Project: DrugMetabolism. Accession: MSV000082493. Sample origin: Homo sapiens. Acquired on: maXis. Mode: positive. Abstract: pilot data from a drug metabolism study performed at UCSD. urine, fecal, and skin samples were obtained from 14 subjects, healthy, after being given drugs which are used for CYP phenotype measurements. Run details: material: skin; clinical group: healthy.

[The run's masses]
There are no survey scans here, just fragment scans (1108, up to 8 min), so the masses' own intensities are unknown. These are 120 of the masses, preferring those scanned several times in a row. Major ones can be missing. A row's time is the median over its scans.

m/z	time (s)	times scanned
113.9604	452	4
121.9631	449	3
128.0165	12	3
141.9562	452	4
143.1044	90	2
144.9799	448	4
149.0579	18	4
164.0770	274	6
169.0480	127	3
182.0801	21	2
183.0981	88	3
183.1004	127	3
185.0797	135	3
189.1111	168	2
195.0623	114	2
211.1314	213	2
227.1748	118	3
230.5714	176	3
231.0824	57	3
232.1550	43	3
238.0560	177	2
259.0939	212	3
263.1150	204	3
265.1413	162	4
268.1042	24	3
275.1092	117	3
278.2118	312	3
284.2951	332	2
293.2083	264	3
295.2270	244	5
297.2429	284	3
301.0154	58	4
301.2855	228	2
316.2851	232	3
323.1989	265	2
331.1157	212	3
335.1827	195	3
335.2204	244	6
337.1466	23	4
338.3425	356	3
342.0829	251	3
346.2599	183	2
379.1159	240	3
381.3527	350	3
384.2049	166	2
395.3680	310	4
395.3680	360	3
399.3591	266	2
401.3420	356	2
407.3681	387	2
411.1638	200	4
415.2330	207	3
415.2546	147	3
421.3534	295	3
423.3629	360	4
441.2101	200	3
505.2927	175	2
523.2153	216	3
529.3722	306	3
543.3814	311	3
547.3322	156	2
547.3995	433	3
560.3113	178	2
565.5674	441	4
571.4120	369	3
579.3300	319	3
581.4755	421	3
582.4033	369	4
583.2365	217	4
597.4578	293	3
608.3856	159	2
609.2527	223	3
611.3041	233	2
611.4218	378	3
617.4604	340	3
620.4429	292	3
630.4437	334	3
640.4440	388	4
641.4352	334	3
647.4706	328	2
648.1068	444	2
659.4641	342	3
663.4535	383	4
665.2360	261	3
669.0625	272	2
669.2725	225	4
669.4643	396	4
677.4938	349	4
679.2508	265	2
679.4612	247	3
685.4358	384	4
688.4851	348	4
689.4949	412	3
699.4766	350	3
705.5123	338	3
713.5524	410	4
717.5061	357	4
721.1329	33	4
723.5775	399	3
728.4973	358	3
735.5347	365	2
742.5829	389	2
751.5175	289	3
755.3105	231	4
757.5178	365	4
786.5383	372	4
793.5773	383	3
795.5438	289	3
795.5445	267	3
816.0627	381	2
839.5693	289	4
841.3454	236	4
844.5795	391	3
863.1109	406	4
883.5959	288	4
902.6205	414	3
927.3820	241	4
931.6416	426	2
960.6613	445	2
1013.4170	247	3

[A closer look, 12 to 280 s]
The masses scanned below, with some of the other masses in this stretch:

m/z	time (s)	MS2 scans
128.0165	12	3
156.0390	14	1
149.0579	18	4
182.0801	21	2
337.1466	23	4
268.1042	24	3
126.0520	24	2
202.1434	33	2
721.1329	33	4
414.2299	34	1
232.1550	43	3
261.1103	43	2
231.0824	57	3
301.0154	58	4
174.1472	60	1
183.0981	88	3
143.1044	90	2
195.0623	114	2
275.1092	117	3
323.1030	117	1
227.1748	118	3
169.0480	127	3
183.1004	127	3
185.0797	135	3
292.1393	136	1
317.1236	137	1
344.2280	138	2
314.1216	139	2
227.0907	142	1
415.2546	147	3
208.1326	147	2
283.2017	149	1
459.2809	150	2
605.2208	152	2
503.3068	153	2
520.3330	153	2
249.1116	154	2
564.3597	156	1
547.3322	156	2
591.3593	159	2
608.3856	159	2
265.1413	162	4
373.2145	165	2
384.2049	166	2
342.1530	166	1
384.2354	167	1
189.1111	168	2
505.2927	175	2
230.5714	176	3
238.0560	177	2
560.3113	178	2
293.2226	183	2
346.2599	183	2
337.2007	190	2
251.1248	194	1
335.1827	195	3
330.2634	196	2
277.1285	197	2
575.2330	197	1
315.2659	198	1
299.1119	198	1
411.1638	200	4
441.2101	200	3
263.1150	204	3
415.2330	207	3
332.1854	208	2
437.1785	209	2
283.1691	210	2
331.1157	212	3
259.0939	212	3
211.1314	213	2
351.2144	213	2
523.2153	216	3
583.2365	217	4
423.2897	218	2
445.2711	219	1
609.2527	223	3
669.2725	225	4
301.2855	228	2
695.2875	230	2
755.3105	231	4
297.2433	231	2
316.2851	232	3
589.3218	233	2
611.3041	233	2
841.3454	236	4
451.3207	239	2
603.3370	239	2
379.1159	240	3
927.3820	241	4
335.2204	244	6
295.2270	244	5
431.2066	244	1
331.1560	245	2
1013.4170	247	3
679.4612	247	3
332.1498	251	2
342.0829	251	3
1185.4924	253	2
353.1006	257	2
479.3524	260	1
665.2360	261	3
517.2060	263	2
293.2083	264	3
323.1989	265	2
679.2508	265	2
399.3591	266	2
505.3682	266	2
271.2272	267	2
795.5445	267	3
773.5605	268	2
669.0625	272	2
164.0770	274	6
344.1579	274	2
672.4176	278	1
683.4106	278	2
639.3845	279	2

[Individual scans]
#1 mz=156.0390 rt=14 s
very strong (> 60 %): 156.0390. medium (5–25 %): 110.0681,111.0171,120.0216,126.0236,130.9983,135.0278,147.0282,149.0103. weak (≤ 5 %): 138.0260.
Mass differences fit CH3NO to 111.0171. Low-mass fragments fit 111.0171 C4H3N2O2+. Formula: undetermined. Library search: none.

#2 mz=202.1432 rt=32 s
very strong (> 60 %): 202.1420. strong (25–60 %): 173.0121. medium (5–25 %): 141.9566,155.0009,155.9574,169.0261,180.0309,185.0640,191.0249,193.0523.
Composition C10H20NO3+; not identified further. This scan alone may not settle the call.

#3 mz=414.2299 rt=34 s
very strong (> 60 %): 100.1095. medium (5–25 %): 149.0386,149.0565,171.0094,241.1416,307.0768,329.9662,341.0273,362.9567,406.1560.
Best ion formula, uncertain: C18H32N5O6+. This ion alone may not settle the call. Some main peaks are unassigned, so the spectrum may be mixed.

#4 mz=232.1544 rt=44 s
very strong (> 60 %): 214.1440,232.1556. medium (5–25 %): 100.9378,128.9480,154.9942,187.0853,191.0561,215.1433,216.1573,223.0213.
Best ion formula, uncertain: C11H22NO4+.

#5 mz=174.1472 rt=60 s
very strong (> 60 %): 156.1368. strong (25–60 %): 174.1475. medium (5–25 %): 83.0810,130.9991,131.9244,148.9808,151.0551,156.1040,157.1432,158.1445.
Best ion formula, uncertain: C9H20NO2+.
Peak formulas, by exact mass:
- m/z 174.1475 precursor
- m/z 156.1368 C9H18NO+ (loss of H2O)

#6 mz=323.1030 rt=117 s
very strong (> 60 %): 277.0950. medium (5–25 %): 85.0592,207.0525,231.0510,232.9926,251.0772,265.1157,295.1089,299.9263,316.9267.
Mass differences fit CO to 295.1089, CH2O2 to 277.0950. Formula: undetermined. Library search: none.

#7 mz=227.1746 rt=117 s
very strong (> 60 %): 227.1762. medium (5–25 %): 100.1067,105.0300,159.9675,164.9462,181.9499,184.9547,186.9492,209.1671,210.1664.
Composition C12H23N2O2+; not identified further. This scan alone may not settle the call.

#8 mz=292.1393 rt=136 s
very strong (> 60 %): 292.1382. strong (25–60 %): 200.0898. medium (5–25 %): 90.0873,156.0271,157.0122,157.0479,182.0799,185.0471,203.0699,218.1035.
C12H22NO7+; most likely C12H21NO7 as [M+H]+. No structure assigned.
Peak formulas, by exact mass:
- m/z 218.1035 C9H16NO5+ (loss of C3H6O2)
- m/z 203.0699 C12H11O3+
- m/z 200.0898 C9H14NO4+ (loss of C3H8O3)
- m/z 182.0799 C9H12NO3+
- m/z 157.0479 C7H9O4+ (loss of C5H13NO3)
- m/z 157.0122 C6H5O5+
- m/z 156.0271 C6H6NO4+

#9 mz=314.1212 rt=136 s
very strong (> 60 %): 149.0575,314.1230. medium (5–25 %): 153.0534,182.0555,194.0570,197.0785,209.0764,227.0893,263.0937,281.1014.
Elutes with scan 8, and the two masses fit one molecule, C12H21NO7, as [M+H]+ there and [M+Na]+ here. That would make the ion C12H21NNaO7+.
Peak formulas, by exact mass:
- m/z 314.1230 precursor
- m/z 209.0764 C9H14NaO4+ (loss of C3H7NO3)
- m/z 153.0534 C8H9O3+

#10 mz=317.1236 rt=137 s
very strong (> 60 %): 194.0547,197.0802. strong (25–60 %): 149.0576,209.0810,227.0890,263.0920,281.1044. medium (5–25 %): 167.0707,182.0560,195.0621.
C14H21O8+; most likely C14H20O8 as [M+H]+. No structure assigned.
Peak formulas, by exact mass:
- m/z 263.0920 C14H15O5+ (loss of 3 H2O)
- m/z 227.0890 C11H15O5+ (loss of C3H6O3)
- m/z 209.0810 C11H13O4+ (loss of C3H8O4)
- m/z 197.0802 C10H13O4+ (loss of C4H8O4)
- m/z 167.0707 C9H11O3+ (loss of C5H10O5)
- m/z 149.0576 C9H9O2+ (loss of C5H12O6)

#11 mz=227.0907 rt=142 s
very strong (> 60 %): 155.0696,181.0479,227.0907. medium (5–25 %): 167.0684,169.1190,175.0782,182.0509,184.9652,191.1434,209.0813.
C11H15O5+; most likely C11H14O5 as [M+H]+. No structure assigned. Likely class: Organooxygen compounds.
Ranked candidates for C11H14O5 [M+H]+:
- COc1cc(C(=O)CCO)cc(OC)c1O 0.33
- 3-hydroxy-1-(2-hydroxy-4,5-dimethoxyphenyl)propan-1-one, COc1cc(O)c(C(=O)CCO)cc1OC 0.15
- 3-hydroxy-1-(3-hydroxy-4,5-dimethoxyphenyl)propan-1-one, COc1cc(C(=O)CCO)cc(O)c1OC 0.06
- 3-hydroxy-1-(2-hydroxy-4,6-dimethoxyphenyl)propan-1-one, COc1cc(O)c(C(=O)CCO)c(OC)c1 0.03
- other 0.43
Peak formulas, by exact mass:
- m/z 227.0907 precursor
- m/z 209.0813 C11H13O4+ (loss of H2O)
- m/z 181.0479 C9H9O4+ (loss of C2H6O)
- m/z 167.0684 C9H11O3+ (loss of C2H4O2)
- m/z 155.0696 C8H11O3+ (loss of C3H4O2)

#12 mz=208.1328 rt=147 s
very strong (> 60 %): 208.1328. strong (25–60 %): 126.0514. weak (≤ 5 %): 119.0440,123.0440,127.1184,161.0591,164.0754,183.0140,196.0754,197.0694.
Best ion formula, uncertain: C12H18NO2+.

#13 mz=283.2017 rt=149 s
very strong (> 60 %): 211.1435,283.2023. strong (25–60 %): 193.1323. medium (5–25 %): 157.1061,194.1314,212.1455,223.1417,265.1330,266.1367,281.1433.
Ranked ion formulas (unconfirmed): C15H27N2O3+ 0.26. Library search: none.

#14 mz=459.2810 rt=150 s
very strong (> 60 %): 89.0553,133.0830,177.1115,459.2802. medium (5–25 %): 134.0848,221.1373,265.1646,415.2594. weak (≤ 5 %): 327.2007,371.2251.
Composition C20H43O11+; not identified further. This scan alone may not settle the call. Some main peaks are unassigned, so the spectrum may be mixed.

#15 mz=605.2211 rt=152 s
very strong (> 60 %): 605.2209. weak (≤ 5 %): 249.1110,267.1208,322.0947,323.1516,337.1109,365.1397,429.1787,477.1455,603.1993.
Tentatively Lyoniresinol 9'-glucoside, COc1cc(C2c3c(cc(OC)c(O)c3OC)CC(CO)C2COC2OC(CO)C(O)C(O)C2O)cc(OC)c1O or a related isomer (C28H38O13, [M+Na]+). This scan alone may not settle the call.

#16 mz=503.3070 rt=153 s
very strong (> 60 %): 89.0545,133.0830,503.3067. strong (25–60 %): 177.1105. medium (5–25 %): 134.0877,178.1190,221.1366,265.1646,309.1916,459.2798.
Composition C22H47O12+; not identified further. This scan alone may not settle the call. Some main peaks are unassigned, so the spectrum may be mixed.

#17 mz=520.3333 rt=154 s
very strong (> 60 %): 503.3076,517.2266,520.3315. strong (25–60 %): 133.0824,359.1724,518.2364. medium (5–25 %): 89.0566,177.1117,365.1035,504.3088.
Best ion formula, uncertain: C22H50NO12+. Some main peaks are unassigned, so the spectrum may be mixed.

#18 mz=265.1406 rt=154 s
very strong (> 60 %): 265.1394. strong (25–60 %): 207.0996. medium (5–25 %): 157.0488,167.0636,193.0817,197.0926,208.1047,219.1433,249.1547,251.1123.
Best ion formula, uncertain: C15H21O4+. This scan alone may not settle the call.

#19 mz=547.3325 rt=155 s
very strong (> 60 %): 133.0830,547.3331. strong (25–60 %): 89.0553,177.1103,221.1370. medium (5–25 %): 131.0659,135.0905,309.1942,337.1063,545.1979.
Best ion formula, uncertain: C24H51O13+. This scan alone may not settle the call. Some main peaks are unassigned, so the spectrum may be mixed.

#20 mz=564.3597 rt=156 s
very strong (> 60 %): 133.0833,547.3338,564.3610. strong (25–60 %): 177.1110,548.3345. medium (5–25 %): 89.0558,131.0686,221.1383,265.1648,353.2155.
Likely dodecaethylene glycol, OCCOCCOCCOCCOCCOCCOCCOCCOCCOCCOCCOCCO (C24H50O13, [M+NH4]+). This scan alone may not settle the call.
Ranked candidates for C24H50O13 [M+NH4]+:
- dodecaethylene glycol, OCCOCCOCCOCCOCCOCCOCCOCCOCCOCCOCCOCCO 0.80
- other 0.20
Peak formulas, by exact mass:
- m/z 564.3610 precursor
- m/z 547.3338 C24H51O13+ (loss of NH3)
- m/z 265.1648 C12H25O6+ from *CCOCCOCCOCCOCCOCCO
- m/z 221.1383 C10H21O5+ from *CCOCCOCCOCCOCCO
- m/z 177.1110 C8H17O4+ from *CCOCCOCCOCCO
- m/z 131.0686 C6H11O3+

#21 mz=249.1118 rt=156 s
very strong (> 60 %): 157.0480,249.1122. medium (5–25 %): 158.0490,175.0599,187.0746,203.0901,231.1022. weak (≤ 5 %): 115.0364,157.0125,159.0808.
Composition C14H17O4+; not identified further. This scan alone may not settle the call.
Peak formulas, by exact mass:
- m/z 249.1122 precursor
- m/z 231.1022 C14H15O3+ (loss of H2O)
- m/z 187.0746 C12H11O2+ (loss of C2H6O2)
- m/z 159.0808 C11H11O+ (loss of C3H6O3)
- m/z 157.0480 C7H9O4+ (loss of C7H8)

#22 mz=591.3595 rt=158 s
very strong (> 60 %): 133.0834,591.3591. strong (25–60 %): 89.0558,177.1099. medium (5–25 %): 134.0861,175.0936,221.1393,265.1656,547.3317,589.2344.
Best ion formula, uncertain: C26H55O14+. This scan alone may not settle the call.

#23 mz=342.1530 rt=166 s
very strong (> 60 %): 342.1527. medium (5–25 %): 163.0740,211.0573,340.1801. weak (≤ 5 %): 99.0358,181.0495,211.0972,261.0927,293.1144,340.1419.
C14H25NNaO7+; most likely C14H25NO7 as [M+Na]+. No structure assigned. This ion alone may not settle the call.
Peak formulas, by exact mass:
- m/z 342.1527 precursor
- m/z 261.0927 C9H18NaO7+ (loss of C5H7N)
- m/z 211.0972 C11H15O4+
- m/z 211.0573 C8H12NaO5+ (loss of C6H13NO2)
- m/z 181.0495 C9H9O4+
- m/z 163.0740 C10H11O2+

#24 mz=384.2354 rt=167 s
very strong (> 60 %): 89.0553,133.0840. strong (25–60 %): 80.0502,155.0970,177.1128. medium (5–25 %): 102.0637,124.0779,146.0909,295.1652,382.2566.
C18H35NNaO6+; most likely C18H35NO6 as [M+Na]+. No structure assigned. Likely class: Carboxylic acids and derivatives. This ion alone may not settle the call.
Peak formulas, by exact mass:
- m/z 177.1128 C8H17O4+
- m/z 133.0840 C6H13O3+
- m/z 80.0502 C5H6N+

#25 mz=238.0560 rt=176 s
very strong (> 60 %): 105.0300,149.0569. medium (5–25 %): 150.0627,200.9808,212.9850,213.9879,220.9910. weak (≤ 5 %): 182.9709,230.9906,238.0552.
Formula: undetermined. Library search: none.

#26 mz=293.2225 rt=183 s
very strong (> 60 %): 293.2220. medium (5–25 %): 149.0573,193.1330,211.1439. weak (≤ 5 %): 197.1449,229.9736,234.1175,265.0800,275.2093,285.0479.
Best ion formula, uncertain: C17H29N2O2+.
Peak formulas, by exact mass:
- m/z 293.2220 precursor
- m/z 275.2093 C17H27N2O+ (loss of H2O)
- m/z 211.1439 C11H19N2O2+ (loss of C6H10)
- m/z 193.1330 C11H17N2O+ (loss of C6H12O)

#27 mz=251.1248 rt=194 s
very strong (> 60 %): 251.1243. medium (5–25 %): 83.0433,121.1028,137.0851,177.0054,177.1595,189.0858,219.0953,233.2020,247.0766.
Best ion formula, uncertain: C14H19O4+. This scan alone may not settle the call.

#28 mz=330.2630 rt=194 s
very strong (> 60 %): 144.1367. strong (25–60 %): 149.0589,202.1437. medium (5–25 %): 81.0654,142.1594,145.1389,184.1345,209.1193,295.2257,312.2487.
Composition C18H36NO4+; not identified further.
Peak formulas, by exact mass:
- m/z 312.2487 C18H34NO3+ (loss of H2O)
- m/z 295.2257 C18H31O3+ (loss of H2O + NH3)
- m/z 202.1437 C10H20NO3+ (loss of C8H16O)
- m/z 149.0589 C9H9O2+
- m/z 144.1367 C8H18NO+ (loss of C10H18O3)
- m/z 142.1594 C9H20N+ (loss of C9H16O4)

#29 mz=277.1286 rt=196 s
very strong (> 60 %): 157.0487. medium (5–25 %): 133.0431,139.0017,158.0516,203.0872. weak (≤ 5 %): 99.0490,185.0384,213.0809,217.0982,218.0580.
Tentatively Triethyl citrate, CCOC(=O)CC(O)(CC(=O)OCC)C(=O)OCC (C12H20O7, [M+H]+). This scan alone may not settle the call.
Ranked candidates for C12H20O7 [M+H]+:
- Triethyl citrate, CCOC(=O)CC(O)(CC(=O)OCC)C(=O)OCC 0.51
- other 0.49
Peak formulas, by exact mass:
- m/z 157.0487 C7H9O4+ (loss of C5H12O3)

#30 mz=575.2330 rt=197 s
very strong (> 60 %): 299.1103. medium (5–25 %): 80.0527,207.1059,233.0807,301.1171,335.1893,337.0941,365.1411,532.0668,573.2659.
Comes out with scan 29, and the two masses fit one molecule, C12H20O7, as [M+H]+ there and [2M+Na]+ here. Tentatively Triethyl citrate, CCOC(=O)CC(O)(CC(=O)OCC)C(=O)OCC or a related isomer (C12H20O7, [2M+Na]+). This ion alone may not settle the call.
Peak formulas, by exact mass:
- m/z 337.0941 C9H21O13+
- m/z 233.0807 C13H13O4+

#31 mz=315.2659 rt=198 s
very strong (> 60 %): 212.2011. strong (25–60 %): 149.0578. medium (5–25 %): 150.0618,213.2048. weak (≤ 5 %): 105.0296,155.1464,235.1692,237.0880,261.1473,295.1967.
Composition C17H35N2O3+; not identified further.
Ranked candidates for C17H34N2O3 [M+H]+:
- 2-[3-(decanoylamino)propyl-dimethylazaniumyl]acetate, CCCCCCCCCC(=O)NCCC[N+](C)(C)CC(=O)[O-] 0.53
- other 0.47
Peak formulas, by exact mass:
- m/z 212.2011 C13H26NO+ (loss of C4H9NO2)
- m/z 149.0578 C9H9O2+

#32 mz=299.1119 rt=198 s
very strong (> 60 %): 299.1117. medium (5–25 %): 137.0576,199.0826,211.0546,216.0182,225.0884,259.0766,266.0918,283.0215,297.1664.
Comes out with scan 29, and together they fit one molecule, C12H20O7, as [M+H]+ there and [M+Na]+ here. That would make the ion C12H20NaO7+.

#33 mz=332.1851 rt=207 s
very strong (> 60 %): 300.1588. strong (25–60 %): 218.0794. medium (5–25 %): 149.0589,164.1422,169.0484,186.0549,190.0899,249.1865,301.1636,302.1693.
Composition C19H26NO4+; not identified further.
Peak formulas, by exact mass:
- m/z 300.1588 C18H22NO3+ (loss of CH4O)
- m/z 249.1865 C16H25O2+ (loss of C3HNO2)
- m/z 218.0794 C12H12NO3+ (loss of C7H14O)
- m/z 186.0549 C11H8NO2+ (loss of C8H18O2)
- m/z 169.0484 C8H9O4+ (loss of C11H17N)
- m/z 164.1422 C11H18N+ (loss of C8H8O4)
- m/z 149.0589 C9H9O2+ (loss of C10H17NO2)

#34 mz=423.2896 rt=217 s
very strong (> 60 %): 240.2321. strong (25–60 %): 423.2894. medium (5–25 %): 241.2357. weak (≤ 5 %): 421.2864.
[M+H]+ of C20H42N2O5S; probably CCCCCCCCCCCC(=O)NCCC[N+](C)(C)CC(O)CS(=O)(=O)[O-] or a near isomer.
Peak formulas, by exact mass:
- m/z 423.2894 precursor
- m/z 240.2321 C15H30NO+ (loss of C5H13NO4S)

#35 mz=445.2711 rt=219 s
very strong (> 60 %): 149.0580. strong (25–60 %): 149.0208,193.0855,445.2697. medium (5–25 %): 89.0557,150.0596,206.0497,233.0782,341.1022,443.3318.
Appears at about the same time as scan 34, and together they fit one molecule, C20H42N2O5S, as [M+H]+ there and [M+Na]+ here. [M+Na]+ of C20H42N2O5S; probably CCCCCCCCCCCC(=O)NCCC[N+](C)(C)CC(O)CS(=O)(=O)[O-] or a near isomer. This ion alone may not settle the call.
Peak formulas, by exact mass:
- m/z 445.2697 precursor
- m/z 193.0855 C11H13O3+

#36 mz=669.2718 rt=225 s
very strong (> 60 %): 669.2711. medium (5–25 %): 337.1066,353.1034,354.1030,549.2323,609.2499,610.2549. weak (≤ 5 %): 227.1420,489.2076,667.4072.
Mass differences fit C2H4O2 to 609.2499, C6H12O6 to 489.2076. Ranked ion formulas (unconfirmed): C32H45O15+ 0.18. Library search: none.

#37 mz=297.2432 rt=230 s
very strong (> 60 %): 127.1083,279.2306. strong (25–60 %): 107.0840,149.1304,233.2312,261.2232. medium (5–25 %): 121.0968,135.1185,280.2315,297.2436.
Composition C18H33O3+; not identified further. This scan alone may not settle the call. Some main peaks are unassigned, so the spectrum may be mixed.

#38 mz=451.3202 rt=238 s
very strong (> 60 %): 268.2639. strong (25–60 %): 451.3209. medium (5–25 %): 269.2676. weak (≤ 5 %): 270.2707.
Tentatively CCCCCCCCCCCCCC(=O)NCCC[N+](C)(C)CC(O)CS(=O)(=O)[O-] or a related isomer (C22H46N2O5S, [M+H]+).
Peak formulas, by exact mass:
- m/z 451.3209 precursor
- m/z 268.2639 C17H34NO+ (loss of C5H13NO4S)

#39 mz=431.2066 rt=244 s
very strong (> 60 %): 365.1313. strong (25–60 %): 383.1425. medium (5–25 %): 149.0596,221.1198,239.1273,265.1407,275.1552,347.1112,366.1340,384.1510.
Best ion formula, uncertain: C24H31O7+. This scan alone may not settle the call. Some main peaks are unassigned, so the spectrum may be mixed.

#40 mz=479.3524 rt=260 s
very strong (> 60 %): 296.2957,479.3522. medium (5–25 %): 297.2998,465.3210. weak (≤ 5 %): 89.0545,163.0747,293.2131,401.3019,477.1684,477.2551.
Tentatively CCCCCCCCCCCCCCCC(=O)NCCC[N+](C)(C)CC(O)CS(=O)(=O)[O-] or a related isomer (C24H50N2O5S, [M+H]+). This scan alone may not settle the call.
Peak formulas, by exact mass:
- m/z 479.3522 precursor
- m/z 296.2957 C19H38NO+ (loss of C5H13NO4S)

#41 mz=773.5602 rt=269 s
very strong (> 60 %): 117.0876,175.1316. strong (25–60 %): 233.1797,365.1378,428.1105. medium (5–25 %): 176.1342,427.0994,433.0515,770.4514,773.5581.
Best ion formula, uncertain: C39H81O14+. This scan alone may not settle the call. Some main peaks are unassigned, so the spectrum may be mixed.

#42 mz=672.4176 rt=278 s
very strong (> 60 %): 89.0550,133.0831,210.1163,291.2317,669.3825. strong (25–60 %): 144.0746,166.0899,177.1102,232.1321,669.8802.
Low-mass fragments fit 144.0746 C5H10N3O2+. Formula: undetermined. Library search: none.

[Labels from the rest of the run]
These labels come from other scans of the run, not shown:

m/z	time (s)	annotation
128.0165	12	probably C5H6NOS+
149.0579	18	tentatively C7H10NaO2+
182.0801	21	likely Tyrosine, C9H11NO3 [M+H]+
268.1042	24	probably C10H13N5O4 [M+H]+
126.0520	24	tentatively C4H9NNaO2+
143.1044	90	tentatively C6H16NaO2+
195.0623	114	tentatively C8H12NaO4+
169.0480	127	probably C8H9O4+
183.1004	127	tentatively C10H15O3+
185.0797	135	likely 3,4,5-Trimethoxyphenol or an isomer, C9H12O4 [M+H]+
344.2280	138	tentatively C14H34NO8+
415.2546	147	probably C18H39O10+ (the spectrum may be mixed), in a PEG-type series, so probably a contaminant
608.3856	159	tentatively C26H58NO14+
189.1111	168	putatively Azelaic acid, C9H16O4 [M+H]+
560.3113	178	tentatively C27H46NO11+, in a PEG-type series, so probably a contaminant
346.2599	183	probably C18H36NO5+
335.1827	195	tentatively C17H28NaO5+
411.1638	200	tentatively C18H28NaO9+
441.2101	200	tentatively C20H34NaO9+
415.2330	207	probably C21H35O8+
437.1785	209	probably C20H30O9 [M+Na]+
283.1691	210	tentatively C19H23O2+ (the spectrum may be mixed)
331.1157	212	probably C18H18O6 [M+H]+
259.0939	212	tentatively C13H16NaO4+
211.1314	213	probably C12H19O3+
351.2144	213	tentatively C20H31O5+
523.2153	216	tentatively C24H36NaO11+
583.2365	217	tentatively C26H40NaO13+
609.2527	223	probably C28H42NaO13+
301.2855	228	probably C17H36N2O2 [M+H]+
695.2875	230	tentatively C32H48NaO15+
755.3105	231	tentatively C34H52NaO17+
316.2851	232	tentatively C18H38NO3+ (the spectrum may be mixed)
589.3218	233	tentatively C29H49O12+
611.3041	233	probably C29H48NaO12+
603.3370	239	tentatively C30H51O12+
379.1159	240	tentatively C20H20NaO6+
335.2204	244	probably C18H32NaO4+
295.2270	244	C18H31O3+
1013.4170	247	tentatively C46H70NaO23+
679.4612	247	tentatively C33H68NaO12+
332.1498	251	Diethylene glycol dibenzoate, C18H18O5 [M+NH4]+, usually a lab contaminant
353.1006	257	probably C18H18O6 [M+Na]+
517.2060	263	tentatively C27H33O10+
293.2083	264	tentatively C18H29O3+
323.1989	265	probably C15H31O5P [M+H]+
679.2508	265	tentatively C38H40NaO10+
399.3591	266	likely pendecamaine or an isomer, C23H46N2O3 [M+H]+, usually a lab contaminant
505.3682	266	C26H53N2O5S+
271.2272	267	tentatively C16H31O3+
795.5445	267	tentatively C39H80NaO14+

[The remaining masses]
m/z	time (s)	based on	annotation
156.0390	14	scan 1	no label
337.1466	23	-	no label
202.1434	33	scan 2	probably C10H20NO3+
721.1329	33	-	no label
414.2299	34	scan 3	tentatively C18H32N5O6+ (the spectrum may be mixed)
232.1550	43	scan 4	tentatively C11H22NO4+
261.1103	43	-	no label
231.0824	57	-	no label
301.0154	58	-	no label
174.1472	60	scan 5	tentatively C9H20NO2+
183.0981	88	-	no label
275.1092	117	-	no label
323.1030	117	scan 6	no label
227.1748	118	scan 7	probably C12H23N2O2+
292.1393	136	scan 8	probably C12H21NO7 [M+H]+
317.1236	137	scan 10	probably C14H20O8 [M+H]+
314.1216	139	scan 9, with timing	probably [M+Na]+ of the molecule that gives 292.1393 (C12H21NO7)
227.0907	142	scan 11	probably C11H14O5 [M+H]+
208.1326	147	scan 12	tentatively C12H18NO2+
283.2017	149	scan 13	no label
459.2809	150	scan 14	probably C20H43O11+ (the spectrum may be mixed), in a PEG-type series, so probably a contaminant
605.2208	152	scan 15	tentatively Lyoniresinol 9'-glucoside or an isomer, C28H38O13 [M+Na]+
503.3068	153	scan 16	probably C22H47O12+ (the spectrum may be mixed), in a PEG-type series, so probably a contaminant
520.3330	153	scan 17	tentatively C22H50NO12+ (the spectrum may be mixed)
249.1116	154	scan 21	probably C14H17O4+
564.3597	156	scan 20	likely dodecaethylene glycol, C24H50O13 [M+NH4]+, usually a lab contaminant
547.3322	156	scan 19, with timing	probably [M+H]+ of the molecule that gives 564.3597 (likely dodecaethylene glycol), usually a lab contaminant
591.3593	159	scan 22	tentatively C26H55O14+, in a PEG-type series, so probably a contaminant
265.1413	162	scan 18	tentatively C15H21O4+
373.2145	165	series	probably a PEG-type polymer or detergent, one of a series with steps of C2H4O
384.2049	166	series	probably a PEG-type polymer or detergent, one of a series with steps of C2H4O
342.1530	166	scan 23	probably C14H25NO7 [M+Na]+
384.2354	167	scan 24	probably C18H35NO6 [M+Na]+
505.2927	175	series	probably a PEG-type polymer or detergent, one of a series with steps of C2H4O
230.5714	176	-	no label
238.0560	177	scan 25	no label
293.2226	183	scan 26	tentatively C17H29N2O2+
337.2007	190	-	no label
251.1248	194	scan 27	tentatively C14H19O4+
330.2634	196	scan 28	C18H36NO4+
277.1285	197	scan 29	tentatively Triethyl citrate, C12H20O7 [M+H]+, usually a lab contaminant
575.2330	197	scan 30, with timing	probably [2M+Na]+ of the molecule that gives 277.1285 (tentatively Triethyl citrate), usually a lab contaminant
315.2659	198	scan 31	C17H35N2O3+
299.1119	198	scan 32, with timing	probably [M+Na]+ of the molecule that gives 277.1285 (tentatively Triethyl citrate), usually a lab contaminant
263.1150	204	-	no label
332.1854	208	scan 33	C19H26NO4+
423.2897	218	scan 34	likely CCCCCCCCCCCC(=O)NCCC[N+](C)(C)CC(O)CS(=O)(=O)[O-] or an isomer, C20H42N2O5S [M+H]+, usually a lab contaminant
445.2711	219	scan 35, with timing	probably [M+Na]+ of the molecule that gives 423.2897 (C20H42N2O5S), usually a lab contaminant
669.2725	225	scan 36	no label
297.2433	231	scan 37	probably C18H33O3+ (the spectrum may be mixed)
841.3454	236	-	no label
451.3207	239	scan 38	tentatively CCCCCCCCCCCCCC(=O)NCCC[N+](C)(C)CC(O)CS(=O)(=O)[O-] or an isomer, C22H46N2O5S [M+H]+, usually a lab contaminant
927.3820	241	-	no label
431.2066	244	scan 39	tentatively C24H31O7+ (the spectrum may be mixed)
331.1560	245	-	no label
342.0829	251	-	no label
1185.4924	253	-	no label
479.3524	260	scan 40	tentatively CCCCCCCCCCCCCCCC(=O)NCCC[N+](C)(C)CC(O)CS(=O)(=O)[O-] or an isomer, C24H50N2O5S [M+H]+, usually a lab contaminant
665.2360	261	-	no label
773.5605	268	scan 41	tentatively C39H81O14+ (the spectrum may be mixed)
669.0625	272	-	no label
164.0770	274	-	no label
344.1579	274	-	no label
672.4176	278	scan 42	no label
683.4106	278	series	probably a PEG-type polymer or detergent, one of a series with steps of C2H4O
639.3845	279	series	probably a PEG-type polymer or detergent, one of a series with steps of C2H4O

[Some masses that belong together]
- At 136 s, 2 masses probably come from one molecule, C12H21NO7: 292.1393 [M+H]+ and 314.1216 [M+Na]+.
- At 156 s, 2 masses probably come from one molecule, likely dodecaethylene glycol (C24H50O13), usually a lab contaminant: 564.3597 [M+NH4]+ and 547.3322 [M+H]+.
- At 197 s, 3 masses probably come from one molecule, tentatively Triethyl citrate (C12H20O7), usually a lab contaminant: 277.1285 [M+H]+, 299.1119 [M+Na]+ and 575.2330 [2M+Na]+.
- At 218 s, 2 masses probably come from one molecule, likely CCCCCCCCCCCC(=O)NCCC[N+](C)(C)CC(O)CS(=O)(=O)[O-] or an isomer (C20H42N2O5S), usually a lab contaminant: 423.2897 [M+H]+ and 445.2711 [M+Na]+.